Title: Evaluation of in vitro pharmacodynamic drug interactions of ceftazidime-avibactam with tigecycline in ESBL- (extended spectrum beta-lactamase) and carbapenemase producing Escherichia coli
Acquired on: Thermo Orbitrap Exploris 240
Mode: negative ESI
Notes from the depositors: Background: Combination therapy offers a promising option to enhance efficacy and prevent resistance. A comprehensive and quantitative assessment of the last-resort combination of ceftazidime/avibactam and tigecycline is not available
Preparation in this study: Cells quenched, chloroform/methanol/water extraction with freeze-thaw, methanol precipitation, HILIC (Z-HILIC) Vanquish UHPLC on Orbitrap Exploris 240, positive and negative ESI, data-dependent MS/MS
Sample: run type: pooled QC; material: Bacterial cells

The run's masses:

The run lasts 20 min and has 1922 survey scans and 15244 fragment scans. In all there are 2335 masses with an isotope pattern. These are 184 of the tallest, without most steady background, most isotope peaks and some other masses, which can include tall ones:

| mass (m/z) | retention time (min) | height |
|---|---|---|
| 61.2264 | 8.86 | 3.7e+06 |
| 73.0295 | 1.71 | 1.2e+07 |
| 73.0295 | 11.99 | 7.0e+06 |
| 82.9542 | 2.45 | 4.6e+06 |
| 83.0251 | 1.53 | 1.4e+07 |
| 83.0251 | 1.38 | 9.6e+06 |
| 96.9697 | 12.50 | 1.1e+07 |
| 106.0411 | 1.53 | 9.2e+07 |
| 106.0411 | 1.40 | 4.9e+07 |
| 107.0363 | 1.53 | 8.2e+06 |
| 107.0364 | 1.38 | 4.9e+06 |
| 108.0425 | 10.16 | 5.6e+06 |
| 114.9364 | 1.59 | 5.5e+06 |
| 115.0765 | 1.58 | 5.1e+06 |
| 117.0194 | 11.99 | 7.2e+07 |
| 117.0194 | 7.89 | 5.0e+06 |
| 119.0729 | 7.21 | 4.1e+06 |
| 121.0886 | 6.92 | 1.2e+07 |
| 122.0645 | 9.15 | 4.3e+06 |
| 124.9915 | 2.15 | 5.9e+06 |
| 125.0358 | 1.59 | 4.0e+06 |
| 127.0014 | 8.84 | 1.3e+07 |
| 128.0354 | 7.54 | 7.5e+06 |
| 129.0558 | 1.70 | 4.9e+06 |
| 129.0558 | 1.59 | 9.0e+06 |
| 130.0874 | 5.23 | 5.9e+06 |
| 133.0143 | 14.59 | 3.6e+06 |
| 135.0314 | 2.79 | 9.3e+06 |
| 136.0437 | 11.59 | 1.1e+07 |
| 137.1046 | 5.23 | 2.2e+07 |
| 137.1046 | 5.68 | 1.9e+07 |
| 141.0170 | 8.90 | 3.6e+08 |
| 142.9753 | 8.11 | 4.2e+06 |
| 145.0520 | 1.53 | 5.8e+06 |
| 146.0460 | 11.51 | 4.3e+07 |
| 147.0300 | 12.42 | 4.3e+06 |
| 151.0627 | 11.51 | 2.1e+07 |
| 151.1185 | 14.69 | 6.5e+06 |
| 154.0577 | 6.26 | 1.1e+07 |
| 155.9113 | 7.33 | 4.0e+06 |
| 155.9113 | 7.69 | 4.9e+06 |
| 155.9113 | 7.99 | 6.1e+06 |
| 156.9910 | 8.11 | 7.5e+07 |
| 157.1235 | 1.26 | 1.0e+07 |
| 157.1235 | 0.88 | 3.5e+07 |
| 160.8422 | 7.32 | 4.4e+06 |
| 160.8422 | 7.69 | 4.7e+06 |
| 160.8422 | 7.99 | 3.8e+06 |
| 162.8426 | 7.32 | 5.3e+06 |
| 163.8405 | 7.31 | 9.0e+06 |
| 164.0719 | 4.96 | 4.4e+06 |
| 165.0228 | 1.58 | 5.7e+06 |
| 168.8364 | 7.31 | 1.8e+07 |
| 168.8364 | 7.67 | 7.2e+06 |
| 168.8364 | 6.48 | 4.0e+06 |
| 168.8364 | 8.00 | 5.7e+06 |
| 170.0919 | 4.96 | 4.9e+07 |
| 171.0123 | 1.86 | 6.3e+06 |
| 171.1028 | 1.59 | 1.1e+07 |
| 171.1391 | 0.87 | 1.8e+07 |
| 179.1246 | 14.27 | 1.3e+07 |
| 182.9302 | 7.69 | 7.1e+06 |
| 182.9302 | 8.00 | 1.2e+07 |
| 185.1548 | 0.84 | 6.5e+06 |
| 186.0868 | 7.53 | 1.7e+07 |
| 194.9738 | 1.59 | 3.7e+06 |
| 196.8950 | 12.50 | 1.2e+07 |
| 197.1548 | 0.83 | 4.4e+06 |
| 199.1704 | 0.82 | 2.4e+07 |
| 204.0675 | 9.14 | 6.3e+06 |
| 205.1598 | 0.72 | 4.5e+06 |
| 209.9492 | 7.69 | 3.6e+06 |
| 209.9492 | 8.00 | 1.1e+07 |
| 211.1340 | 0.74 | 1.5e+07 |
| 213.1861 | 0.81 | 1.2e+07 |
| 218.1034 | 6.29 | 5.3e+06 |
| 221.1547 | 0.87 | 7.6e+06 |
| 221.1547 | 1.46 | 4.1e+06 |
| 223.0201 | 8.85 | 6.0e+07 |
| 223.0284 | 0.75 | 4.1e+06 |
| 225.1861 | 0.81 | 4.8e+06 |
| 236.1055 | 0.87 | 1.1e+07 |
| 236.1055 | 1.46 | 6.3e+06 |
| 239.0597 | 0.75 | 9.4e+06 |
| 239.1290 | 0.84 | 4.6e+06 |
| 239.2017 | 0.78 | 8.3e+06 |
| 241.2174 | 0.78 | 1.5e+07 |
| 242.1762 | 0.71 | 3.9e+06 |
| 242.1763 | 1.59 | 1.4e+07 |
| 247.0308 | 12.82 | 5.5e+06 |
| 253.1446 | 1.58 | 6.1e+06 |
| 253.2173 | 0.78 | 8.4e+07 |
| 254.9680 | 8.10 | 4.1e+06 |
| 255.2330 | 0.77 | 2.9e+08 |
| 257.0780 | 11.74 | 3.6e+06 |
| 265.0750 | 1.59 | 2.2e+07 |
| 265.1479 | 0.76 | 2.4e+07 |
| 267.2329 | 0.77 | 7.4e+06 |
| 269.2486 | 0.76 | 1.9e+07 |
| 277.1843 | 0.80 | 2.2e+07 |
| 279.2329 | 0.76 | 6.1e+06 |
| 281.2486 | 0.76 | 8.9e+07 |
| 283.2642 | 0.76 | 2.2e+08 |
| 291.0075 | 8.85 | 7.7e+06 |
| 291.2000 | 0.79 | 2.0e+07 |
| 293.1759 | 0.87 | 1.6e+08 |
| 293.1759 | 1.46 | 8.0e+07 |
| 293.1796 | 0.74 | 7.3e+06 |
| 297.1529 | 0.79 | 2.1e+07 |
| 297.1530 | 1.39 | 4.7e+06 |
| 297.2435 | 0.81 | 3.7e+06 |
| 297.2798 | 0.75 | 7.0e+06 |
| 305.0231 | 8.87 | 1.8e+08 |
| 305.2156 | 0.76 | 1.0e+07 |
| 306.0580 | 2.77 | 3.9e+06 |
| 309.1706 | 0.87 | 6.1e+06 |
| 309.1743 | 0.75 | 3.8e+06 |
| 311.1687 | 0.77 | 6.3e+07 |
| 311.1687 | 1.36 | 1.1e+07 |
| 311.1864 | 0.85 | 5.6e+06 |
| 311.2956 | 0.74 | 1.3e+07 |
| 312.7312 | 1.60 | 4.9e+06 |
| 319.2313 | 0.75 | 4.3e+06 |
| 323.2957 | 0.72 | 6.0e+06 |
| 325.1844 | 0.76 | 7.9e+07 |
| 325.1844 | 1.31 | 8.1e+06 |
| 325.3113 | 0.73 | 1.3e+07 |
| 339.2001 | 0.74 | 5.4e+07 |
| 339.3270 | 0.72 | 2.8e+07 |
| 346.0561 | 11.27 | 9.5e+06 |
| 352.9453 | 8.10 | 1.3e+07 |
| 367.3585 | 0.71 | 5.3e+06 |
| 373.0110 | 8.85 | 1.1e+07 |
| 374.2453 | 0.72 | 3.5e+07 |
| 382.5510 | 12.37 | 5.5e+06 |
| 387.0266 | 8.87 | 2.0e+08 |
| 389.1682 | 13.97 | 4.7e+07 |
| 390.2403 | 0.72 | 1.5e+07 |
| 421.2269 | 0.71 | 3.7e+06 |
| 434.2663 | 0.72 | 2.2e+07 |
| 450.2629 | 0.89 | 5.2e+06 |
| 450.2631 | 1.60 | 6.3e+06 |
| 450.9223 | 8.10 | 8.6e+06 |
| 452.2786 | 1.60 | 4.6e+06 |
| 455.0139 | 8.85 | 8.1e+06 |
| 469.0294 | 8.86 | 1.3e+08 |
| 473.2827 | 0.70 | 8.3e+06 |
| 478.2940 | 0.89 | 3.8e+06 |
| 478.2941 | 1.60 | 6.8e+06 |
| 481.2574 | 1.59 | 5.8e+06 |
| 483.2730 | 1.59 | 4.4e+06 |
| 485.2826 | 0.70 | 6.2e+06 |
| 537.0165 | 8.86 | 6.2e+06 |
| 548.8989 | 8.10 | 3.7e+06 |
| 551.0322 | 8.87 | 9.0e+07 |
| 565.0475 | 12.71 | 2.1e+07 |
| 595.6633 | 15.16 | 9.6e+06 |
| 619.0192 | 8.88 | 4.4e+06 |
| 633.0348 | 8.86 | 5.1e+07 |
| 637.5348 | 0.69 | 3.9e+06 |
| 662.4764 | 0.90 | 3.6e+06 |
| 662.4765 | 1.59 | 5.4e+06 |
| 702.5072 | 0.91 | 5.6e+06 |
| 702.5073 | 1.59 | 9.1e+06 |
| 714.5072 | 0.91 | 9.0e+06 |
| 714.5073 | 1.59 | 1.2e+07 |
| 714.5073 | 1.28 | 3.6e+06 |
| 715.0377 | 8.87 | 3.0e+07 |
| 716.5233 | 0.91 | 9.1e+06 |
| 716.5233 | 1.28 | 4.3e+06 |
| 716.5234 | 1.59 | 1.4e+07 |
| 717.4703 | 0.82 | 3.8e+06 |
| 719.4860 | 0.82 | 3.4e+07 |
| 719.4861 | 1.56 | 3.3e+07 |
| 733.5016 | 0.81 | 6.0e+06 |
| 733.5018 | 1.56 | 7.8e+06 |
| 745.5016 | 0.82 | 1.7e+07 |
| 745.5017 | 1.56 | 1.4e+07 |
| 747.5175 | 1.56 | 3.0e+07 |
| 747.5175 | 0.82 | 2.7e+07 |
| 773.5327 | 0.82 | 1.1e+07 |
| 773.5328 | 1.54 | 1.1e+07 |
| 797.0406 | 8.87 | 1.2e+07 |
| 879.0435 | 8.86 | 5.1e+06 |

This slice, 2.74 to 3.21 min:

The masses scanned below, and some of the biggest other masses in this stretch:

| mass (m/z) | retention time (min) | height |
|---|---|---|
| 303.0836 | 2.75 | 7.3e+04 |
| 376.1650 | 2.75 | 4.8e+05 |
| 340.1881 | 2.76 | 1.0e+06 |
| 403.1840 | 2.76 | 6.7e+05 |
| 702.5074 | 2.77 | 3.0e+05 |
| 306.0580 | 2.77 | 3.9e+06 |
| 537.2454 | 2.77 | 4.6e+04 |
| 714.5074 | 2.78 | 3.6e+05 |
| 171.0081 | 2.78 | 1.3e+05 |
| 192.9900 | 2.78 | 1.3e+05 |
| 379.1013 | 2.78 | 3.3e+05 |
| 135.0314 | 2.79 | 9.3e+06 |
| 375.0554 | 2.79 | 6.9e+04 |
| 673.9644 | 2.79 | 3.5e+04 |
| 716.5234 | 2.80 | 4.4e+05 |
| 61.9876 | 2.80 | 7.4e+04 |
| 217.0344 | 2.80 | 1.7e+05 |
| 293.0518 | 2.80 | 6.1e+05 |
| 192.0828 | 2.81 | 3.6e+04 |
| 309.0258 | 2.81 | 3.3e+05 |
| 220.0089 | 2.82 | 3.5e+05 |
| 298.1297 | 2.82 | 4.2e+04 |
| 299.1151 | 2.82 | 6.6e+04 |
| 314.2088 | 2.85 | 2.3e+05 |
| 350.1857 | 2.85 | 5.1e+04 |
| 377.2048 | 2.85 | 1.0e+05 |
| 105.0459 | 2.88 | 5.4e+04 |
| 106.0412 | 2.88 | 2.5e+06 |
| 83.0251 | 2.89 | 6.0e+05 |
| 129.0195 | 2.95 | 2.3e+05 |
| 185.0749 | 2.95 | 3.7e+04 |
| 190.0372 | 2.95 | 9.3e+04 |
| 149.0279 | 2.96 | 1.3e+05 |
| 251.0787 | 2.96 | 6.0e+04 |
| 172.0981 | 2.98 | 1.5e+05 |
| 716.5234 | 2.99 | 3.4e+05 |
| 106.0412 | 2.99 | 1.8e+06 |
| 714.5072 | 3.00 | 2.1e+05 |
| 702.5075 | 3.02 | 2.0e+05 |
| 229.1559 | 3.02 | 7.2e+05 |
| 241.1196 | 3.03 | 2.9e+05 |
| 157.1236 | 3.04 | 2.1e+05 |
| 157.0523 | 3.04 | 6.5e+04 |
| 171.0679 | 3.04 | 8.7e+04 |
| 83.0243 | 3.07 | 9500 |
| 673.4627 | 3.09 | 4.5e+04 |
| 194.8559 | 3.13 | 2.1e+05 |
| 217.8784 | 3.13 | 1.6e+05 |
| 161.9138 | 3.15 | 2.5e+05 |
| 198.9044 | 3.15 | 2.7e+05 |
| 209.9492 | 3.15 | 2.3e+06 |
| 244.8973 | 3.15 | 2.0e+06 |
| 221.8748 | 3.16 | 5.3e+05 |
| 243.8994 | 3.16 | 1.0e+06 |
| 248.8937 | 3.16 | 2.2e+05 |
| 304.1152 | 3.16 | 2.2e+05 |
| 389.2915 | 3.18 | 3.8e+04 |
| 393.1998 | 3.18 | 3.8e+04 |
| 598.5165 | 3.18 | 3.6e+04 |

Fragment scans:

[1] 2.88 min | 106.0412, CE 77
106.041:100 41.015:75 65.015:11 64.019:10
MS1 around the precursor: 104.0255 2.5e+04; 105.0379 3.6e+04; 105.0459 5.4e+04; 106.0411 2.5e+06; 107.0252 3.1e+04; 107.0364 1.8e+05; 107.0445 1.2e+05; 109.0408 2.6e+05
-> Ion C5H4N3-, likely [M-H]- of C5H5N3; structure open. Confidence 0.90.
Candidates for C5H5N3 [M-H]-, with the chance of each: 5-ethynyl-1H-imidazol-2-amine, C#Cc1cnc(N)[nH]1: 0.11; CC(CC#N)=NC#N (in silico): 0.04; not listed: 0.85
Peak assignments: 106.041 = C5H4N3- precursor; 65.015 = C3HN2- loss of C2H3N; 64.019 = C4H2N- loss of CH2N2

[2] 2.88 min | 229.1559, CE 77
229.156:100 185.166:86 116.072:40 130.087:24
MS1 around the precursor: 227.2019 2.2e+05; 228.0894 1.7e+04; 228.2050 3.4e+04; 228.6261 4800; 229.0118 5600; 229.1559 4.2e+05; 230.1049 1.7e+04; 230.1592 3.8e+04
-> Ion C11H21N2O3-, likely [M-H]- of C11H22N2O3; structure open. Confidence 1.00.
Candidates for C11H22N2O3 [M-H]-, with the chance of each: Valylleucine, CC(C)CC(NC(=O)C(N)C(C)C)C(=O)O: 0.24; ValylIsoleucine, CCC(C)C(NC(=O)C(N)C(C)C)C(=O)O: 0.15; Leucylvaline, CC(C)CC(N)C(=O)NC(C(=O)O)C(C)C: 0.03; not listed: 0.58
Peak assignments: 229.156 = C11H21N2O3- precursor; 185.166 = C10H21N2O- loss of CO2; 130.087 = C6H12NO2- loss of C5H9NO; 116.072 = C5H10NO2- loss of C6H11NO

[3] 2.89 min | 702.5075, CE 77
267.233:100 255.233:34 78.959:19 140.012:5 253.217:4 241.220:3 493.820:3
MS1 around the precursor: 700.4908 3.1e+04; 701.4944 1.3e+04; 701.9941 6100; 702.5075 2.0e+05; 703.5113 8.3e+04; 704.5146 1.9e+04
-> PE 16:0_17:1, C38H74NO8P, [M-H]-; phosphatidylethanolamine by its class-specific fragments.
Peak assignments: 267.233 = C17H31O2-; 255.233 = C16H31O2-; 253.217 = C16H29O2-; 140.012 = C2H7NO4P-; 78.959 = O3P-

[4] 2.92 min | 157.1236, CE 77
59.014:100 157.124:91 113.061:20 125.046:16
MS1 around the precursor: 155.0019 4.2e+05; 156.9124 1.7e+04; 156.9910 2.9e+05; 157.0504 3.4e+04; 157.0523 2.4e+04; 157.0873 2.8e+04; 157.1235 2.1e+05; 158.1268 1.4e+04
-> Ion C9H17O2-, likely [M-H]- of C9H18O2; structure open. Confidence 0.93.
Candidates for C9H18O2 [M-H]-, with the chance of each: Heptyl acetate, CCCCCCCOC(C)=O: 0.28; not listed: 0.72
Peak assignments: 157.124 = C9H17O2- precursor; 113.061 = C6H9O2- loss of C3H8; 59.014 = C2H3O2- loss of C7H14

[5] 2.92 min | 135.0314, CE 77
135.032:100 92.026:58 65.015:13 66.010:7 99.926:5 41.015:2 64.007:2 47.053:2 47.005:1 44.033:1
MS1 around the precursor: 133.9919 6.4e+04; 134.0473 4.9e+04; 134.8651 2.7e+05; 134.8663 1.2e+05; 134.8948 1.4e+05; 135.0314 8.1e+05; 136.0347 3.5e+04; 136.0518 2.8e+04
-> Composition C5H3N4O-; not identified further. Confidence 1.00.
Peak assignments: 135.032 = C5H3N4O- precursor; 92.026 = C4H2N3- loss of HNCO; 65.015 = C3HN2- loss of C2H2N2O

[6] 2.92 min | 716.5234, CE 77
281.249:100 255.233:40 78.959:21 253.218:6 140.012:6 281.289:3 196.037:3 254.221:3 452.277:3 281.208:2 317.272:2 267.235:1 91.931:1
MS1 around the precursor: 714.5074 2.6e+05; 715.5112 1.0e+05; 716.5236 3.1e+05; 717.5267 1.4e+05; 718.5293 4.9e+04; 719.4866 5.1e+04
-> Level 3: PE 16:0_18:1 | C39H76NO8P | [M-H]-. Chain lengths come from the fragments; sn-positions and double-bond positions are open.
Peak assignments: 281.249 = C18H33O2-; 255.233 = C16H31O2-; 253.218 = C16H29O2-; 140.012 = C2H7NO4P-; 78.959 = O3P-

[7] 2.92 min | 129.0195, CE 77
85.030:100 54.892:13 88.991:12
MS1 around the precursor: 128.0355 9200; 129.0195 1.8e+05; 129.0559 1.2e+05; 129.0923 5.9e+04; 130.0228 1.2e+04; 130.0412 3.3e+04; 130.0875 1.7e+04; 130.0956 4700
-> Ion C5H5O4-, likely [M-H]- of C5H6O4; structure open. Confidence 0.94.
Peak assignments: 85.030 = C4H5O2- loss of CO2

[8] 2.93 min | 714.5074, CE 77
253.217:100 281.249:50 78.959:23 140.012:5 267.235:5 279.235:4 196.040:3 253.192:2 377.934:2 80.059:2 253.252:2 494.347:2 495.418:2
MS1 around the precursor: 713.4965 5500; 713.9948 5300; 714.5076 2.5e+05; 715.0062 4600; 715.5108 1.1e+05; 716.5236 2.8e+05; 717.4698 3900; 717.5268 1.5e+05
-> PE 16:1_18:1, C39H74NO8P, [M-H]-; phosphatidylethanolamine by its class-specific fragments.
Peak assignments: 281.249 = C18H33O2-; 253.217 = C16H29O2-; 140.012 = C2H7NO4P-; 78.959 = O3P-

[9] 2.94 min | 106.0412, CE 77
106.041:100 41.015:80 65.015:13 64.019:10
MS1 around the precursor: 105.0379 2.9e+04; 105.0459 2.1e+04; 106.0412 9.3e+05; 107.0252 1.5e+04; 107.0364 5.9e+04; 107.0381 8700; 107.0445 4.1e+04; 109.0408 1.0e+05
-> Ion C5H4N3-, likely [M-H]- of C5H5N3; structure open. Confidence 0.90.
Candidates for C5H5N3 [M-H]-, with the chance of each: 5-ethynyl-1H-imidazol-2-amine, C#Cc1cnc(N)[nH]1: 0.11; CC(CC#N)=NC#N (in silico): 0.04; not listed: 0.85
Peak assignments: 106.041 = C5H4N3- precursor; 65.015 = C3HN2- loss of C2H3N; 64.019 = C4H2N- loss of CH2N2

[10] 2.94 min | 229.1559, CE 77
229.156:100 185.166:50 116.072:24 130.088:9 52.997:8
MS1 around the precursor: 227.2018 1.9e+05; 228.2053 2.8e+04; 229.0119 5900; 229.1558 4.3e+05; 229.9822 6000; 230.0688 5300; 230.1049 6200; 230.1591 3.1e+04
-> Ion C11H21N2O3-, likely [M-H]- of C11H22N2O3; structure open. Confidence 0.99.
Candidates for C11H22N2O3 [M-H]-, with the chance of each: Valylleucine, CC(C)CC(NC(=O)C(N)C(C)C)C(=O)O: 0.24; ValylIsoleucine, CCC(C)C(NC(=O)C(N)C(C)C)C(=O)O: 0.15; Leucylvaline, CC(C)CC(N)C(=O)NC(C(=O)O)C(C)C: 0.03; not listed: 0.58
Peak assignments: 229.156 = C11H21N2O3- precursor; 185.166 = C10H21N2O- loss of CO2; 130.088 = C6H12NO2- loss of C5H9NO; 116.072 = C5H10NO2- loss of C6H11NO

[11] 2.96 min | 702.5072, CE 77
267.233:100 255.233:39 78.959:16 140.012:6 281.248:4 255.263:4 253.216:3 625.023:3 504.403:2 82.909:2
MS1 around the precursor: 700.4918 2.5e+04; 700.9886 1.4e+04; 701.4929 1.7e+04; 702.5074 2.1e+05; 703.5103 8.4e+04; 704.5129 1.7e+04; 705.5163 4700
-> PE 16:0_17:1, C38H74NO8P, [M-H]-; phosphatidylethanolamine by its class-specific fragments.
Peak assignments: 281.248 = C18H33O2-; 267.233 = C17H31O2-; 255.233 = C16H31O2-; 140.012 = C2H7NO4P-; 78.959 = O3P-

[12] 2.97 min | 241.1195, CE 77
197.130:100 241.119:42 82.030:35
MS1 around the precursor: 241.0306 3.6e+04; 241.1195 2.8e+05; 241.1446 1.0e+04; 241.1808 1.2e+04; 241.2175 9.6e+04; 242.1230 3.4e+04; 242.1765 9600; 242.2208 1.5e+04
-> Ion C11H17N2O4-, likely [M-H]- of C11H18N2O4; structure open. Confidence 0.98.
Candidates for C11H18N2O4 [M-H]-, with the chance of each: Pyroglutamylleucine, CC(C)CC(NC(=O)C1CCC(=O)N1)C(=O)O: 0.18; PyroglutamylIsoleucine, CCC(C)C(NC(=O)C1CCC(=O)N1)C(=O)O: 0.04; not listed: 0.78
Peak assignments: 241.119 = C11H17N2O4- precursor; 197.130 = C10H17N2O2- loss of CO2; 82.030 = C4H4NO- loss of C7H13NO3

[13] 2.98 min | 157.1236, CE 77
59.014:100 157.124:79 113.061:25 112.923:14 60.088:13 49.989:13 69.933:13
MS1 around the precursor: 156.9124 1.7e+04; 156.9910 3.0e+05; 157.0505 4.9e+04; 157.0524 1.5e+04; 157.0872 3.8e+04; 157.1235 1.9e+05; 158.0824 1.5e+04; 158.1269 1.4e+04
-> Ion C9H17O2-, likely [M-H]- of C9H18O2; structure open. Confidence 0.96.
Peak assignments: 157.124 = C9H17O2- precursor; 113.061 = C6H9O2- loss of C3H8; 59.014 = C2H3O2- loss of C7H14

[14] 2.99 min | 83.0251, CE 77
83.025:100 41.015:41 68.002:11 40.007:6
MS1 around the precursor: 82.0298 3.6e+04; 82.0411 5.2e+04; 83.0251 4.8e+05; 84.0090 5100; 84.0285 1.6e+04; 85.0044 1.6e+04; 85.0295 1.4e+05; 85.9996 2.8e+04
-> Ion C3H3N2O-, likely [M-H]- of C3H4N2O; structure open. Confidence 0.99.
Candidates for C3H4N2O [M-H]-, with the chance of each: N-cyanoacetamide, CC(=O)NC#N: 0.43; not listed: 0.57
Peak assignments: 83.025 = C3H3N2O- precursor; 68.002 = C2N2O-•

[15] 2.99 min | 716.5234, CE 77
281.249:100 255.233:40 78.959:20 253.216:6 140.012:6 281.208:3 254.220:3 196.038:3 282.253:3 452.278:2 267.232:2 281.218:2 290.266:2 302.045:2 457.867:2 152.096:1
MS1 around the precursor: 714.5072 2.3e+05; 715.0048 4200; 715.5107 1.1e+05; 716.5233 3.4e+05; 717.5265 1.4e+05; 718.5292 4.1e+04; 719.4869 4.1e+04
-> Level 3: PE 16:0_18:1 | C39H76NO8P | [M-H]-.
Peak assignments: 281.249 = C18H33O2-; 255.233 = C16H31O2-; 253.216 = C16H29O2-; 140.012 = C2H7NO4P-; 78.959 = O3P-

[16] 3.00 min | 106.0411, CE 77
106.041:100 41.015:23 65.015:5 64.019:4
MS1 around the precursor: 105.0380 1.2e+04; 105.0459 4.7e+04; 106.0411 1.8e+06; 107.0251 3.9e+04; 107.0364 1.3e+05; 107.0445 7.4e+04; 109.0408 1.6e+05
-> Ion C5H4N3-, likely [M-H]- of C5H5N3; structure open. Confidence 0.90.
Candidates for C5H5N3 [M-H]-, with the chance of each: 5-ethynyl-1H-imidazol-2-amine, C#Cc1cnc(N)[nH]1: 0.11; CC(CC#N)=NC#N (in silico): 0.04; not listed: 0.85
Peak assignments: 106.041 = C5H4N3- precursor; 65.015 = C3HN2- loss of C2H3N; 64.019 = C4H2N- loss of CH2N2

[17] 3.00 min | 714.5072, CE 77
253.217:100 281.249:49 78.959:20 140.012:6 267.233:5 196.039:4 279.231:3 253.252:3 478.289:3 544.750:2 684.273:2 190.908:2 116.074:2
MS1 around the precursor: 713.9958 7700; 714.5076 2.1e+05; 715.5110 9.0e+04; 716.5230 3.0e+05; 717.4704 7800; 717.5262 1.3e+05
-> Lipid: PE 16:1_18:1 (C39H74NO8P, [M-H]-).
Peak assignments: 281.249 = C18H33O2-; 267.233 = C17H31O2-; 253.217 = C16H29O2-; 196.039 = C5H11NO5P-; 140.012 = C2H7NO4P-; 78.959 = O3P-

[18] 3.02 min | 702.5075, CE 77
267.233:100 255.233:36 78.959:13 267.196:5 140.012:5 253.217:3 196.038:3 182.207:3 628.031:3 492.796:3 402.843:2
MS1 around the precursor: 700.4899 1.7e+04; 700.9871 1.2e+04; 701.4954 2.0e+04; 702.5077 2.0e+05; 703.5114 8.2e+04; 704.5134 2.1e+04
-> PE 16:0_17:1, C38H74NO8P, [M-H]-; phosphatidylethanolamine by its class-specific fragments.
Peak assignments: 267.233 = C17H31O2-; 267.196 = C16H27O3-; 255.233 = C16H31O2-; 140.012 = C2H7NO4P-; 78.959 = O3P-

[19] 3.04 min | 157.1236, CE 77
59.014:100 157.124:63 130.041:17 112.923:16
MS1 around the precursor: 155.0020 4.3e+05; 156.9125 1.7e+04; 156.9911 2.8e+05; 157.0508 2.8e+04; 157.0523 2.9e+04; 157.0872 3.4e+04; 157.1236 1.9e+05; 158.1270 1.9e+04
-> Ion C9H17O2-, likely [M-H]- of C9H18O2; structure open. Confidence 0.98.
Candidates for C9H18O2 [M-H]-, with the chance of each: 3,5,5-trimethyl-hexanoic acid, CC(CC(=O)O)CC(C)(C)C: 0.33; Heptyl acetate, CCCCCCCOC(C)=O: 0.03; not listed: 0.64
Peak assignments: 157.124 = C9H17O2- precursor; 59.014 = C2H3O2- loss of C7H14

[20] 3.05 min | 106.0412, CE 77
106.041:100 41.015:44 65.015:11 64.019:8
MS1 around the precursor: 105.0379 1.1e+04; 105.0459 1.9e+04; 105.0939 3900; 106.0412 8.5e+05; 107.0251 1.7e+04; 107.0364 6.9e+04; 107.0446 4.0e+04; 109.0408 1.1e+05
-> Ion C5H4N3-, likely [M-H]- of C5H5N3; structure open. Confidence 0.90.
Candidates for C5H5N3 [M-H]-, with the chance of each: 5-ethynyl-1H-imidazol-2-amine, C#Cc1cnc(N)[nH]1: 0.11; CC(CC#N)=NC#N (in silico): 0.04; not listed: 0.85
Peak assignments: 106.041 = C5H4N3- precursor; 65.015 = C3HN2- loss of C2H3N; 64.019 = C4H2N- loss of CH2N2

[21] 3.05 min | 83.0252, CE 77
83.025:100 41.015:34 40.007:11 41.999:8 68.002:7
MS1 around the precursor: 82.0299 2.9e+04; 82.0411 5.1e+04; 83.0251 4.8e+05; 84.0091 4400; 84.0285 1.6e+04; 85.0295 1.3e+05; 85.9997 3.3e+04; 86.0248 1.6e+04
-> Ion C3H3N2O-, likely [M-H]- of C3H4N2O; structure open. Confidence 0.98.
Candidates for C3H4N2O [M-H]-, with the chance of each: N-cyanoacetamide, CC(=O)NC#N: 0.43; not listed: 0.57
Peak assignments: 83.025 = C3H3N2O- precursor; 68.002 = C2N2O-•; 41.999 = CNO- loss of C2H3N

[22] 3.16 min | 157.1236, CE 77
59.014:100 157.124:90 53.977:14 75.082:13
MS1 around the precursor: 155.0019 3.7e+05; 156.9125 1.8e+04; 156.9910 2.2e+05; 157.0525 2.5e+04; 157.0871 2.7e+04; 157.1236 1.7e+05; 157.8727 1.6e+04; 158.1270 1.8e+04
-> Ion C9H17O2-, likely [M-H]- of C9H18O2; structure open. Confidence 0.90.
Candidates for C9H18O2 [M-H]-, with the chance of each: Heptyl acetate, CCCCCCCOC(C)=O: 0.28; not listed: 0.72
Peak assignments: 157.124 = C9H17O2- precursor; 75.082 = C4H11O- loss of C5H6O; 59.014 = C2H3O2- loss of C7H14

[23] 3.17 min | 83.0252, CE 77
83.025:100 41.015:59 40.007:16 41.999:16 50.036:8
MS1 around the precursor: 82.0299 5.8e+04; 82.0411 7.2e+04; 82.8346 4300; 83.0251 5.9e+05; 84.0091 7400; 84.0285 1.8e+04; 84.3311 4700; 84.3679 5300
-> Ion C3H3N2O-, likely [M-H]- of C3H4N2O; structure open. Confidence 0.95.
Candidates for C3H4N2O [M-H]-, with the chance of each: N-cyanoacetamide, CC(=O)NC#N: 0.24; not listed: 0.76
Peak assignments: 83.025 = C3H3N2O- precursor; 41.999 = CNO- loss of C2H3N

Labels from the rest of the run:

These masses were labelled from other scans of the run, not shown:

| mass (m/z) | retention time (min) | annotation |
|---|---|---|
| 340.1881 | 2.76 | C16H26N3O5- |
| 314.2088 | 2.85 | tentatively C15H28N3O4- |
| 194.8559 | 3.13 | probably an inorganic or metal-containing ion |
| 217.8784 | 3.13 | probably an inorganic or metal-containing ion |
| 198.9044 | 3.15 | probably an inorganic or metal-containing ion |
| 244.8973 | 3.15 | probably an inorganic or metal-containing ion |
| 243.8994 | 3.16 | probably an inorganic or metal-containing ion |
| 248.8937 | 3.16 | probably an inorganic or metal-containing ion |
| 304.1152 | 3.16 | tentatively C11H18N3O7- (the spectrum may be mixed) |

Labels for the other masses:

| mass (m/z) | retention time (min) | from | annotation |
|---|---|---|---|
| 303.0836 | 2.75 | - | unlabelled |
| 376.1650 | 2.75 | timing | probably [M+Cl]- of the molecule that gives 340.1881 (C16H27N3O5) |
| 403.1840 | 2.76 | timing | probably [M+NO3]- of the molecule that gives 340.1881 (C16H27N3O5) |
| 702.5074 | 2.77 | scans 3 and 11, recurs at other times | PE 16:0_17:1, C38H74NO8P [M-H]- (perhaps background, or a peak's tail) |
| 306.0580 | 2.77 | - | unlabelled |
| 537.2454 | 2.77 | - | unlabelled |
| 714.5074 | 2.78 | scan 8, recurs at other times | PE 16:1_18:1, C39H74NO8P [M-H]- (perhaps background, or a peak's tail) |
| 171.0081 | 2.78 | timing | probably [M+Cl]- of the molecule that gives 135.0314 (C5H4N4O) |
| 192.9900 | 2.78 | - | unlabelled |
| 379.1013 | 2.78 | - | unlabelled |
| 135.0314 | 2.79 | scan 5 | C5H3N4O-, which with 171.0081, 217.0344 and 293.0518 fits [M-H]- of C5H4N4O |
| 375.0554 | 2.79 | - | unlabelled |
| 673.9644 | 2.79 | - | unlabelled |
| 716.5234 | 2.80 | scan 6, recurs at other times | PE 16:0_18:1, C39H76NO8P [M-H]- (perhaps background, or a peak's tail) |
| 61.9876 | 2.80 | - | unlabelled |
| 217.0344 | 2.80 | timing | probably [M-H+CH3COONa]- of the molecule that gives 135.0314 (C5H4N4O) |
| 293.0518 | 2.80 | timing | probably [2M+Na-2H]- of the molecule that gives 135.0314 (C5H4N4O) |
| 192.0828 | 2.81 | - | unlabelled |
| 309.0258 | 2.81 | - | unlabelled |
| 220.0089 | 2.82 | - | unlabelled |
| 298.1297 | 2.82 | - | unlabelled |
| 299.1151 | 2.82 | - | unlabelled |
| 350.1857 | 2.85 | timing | probably [M+Cl]- of the molecule that gives 314.2088 (tentatively C15H29N3O4) |
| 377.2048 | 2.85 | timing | probably [M+NO3]- of the molecule that gives 314.2088 (tentatively C15H29N3O4) |
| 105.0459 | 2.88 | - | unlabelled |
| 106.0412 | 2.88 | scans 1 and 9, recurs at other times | probably C5H5N3 [M-H]- (perhaps background, or a peak's tail) |
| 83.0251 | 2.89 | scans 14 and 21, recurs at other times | probably C3H4N2O [M-H]- (perhaps background, or a peak's tail) |
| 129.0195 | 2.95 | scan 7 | probably C5H6O4 [M-H]- |
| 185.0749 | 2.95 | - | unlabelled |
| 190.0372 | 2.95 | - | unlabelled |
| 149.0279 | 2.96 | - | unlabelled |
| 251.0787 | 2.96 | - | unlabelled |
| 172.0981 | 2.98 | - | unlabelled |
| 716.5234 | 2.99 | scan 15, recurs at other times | PE 16:0_18:1, C39H76NO8P [M-H]- (perhaps background, or a peak's tail) |
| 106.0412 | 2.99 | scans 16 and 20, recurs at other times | probably C5H5N3 [M-H]- (perhaps background, or a peak's tail) |
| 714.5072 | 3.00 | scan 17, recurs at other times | PE 16:1_18:1, C39H74NO8P [M-H]- (perhaps background, or a peak's tail) |
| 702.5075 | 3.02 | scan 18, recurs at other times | PE 16:0_17:1, C38H74NO8P [M-H]- (perhaps background, or a peak's tail) |
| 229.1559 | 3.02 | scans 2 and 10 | probably C11H22N2O3 [M-H]- |
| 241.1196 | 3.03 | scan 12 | probably C11H18N2O4 [M-H]- |
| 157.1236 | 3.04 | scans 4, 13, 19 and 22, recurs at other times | probably C9H18O2 [M-H]- (perhaps background, or a peak's tail) |
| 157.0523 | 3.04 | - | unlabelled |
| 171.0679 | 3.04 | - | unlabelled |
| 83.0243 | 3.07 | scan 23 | probably C3H4N2O [M-H]- |
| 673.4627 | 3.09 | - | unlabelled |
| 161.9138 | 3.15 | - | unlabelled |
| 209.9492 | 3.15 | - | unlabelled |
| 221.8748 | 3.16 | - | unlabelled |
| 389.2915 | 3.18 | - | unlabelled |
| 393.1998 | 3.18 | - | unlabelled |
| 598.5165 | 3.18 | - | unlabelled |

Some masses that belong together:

- At 2.76 min, 3 masses probably come from one molecule, C16H27N3O5: 340.1881 [M-H]-, 376.1650 [M+Cl]- and 403.1840 [M+NO3]-.
- At 2.79 min, 4 masses probably come from one molecule, C5H4N4O: 135.0314 [M-H]-, 171.0081 [M+Cl]-, 217.0344 [M-H+CH3COONa]- and 293.0518 [2M+Na-2H]-.
- At 2.85 min, 3 masses probably come from one molecule, C15H29N3O4: 314.2088 [M-H]-, 350.1857 [M+Cl]- and 377.2048 [M+NO3]-.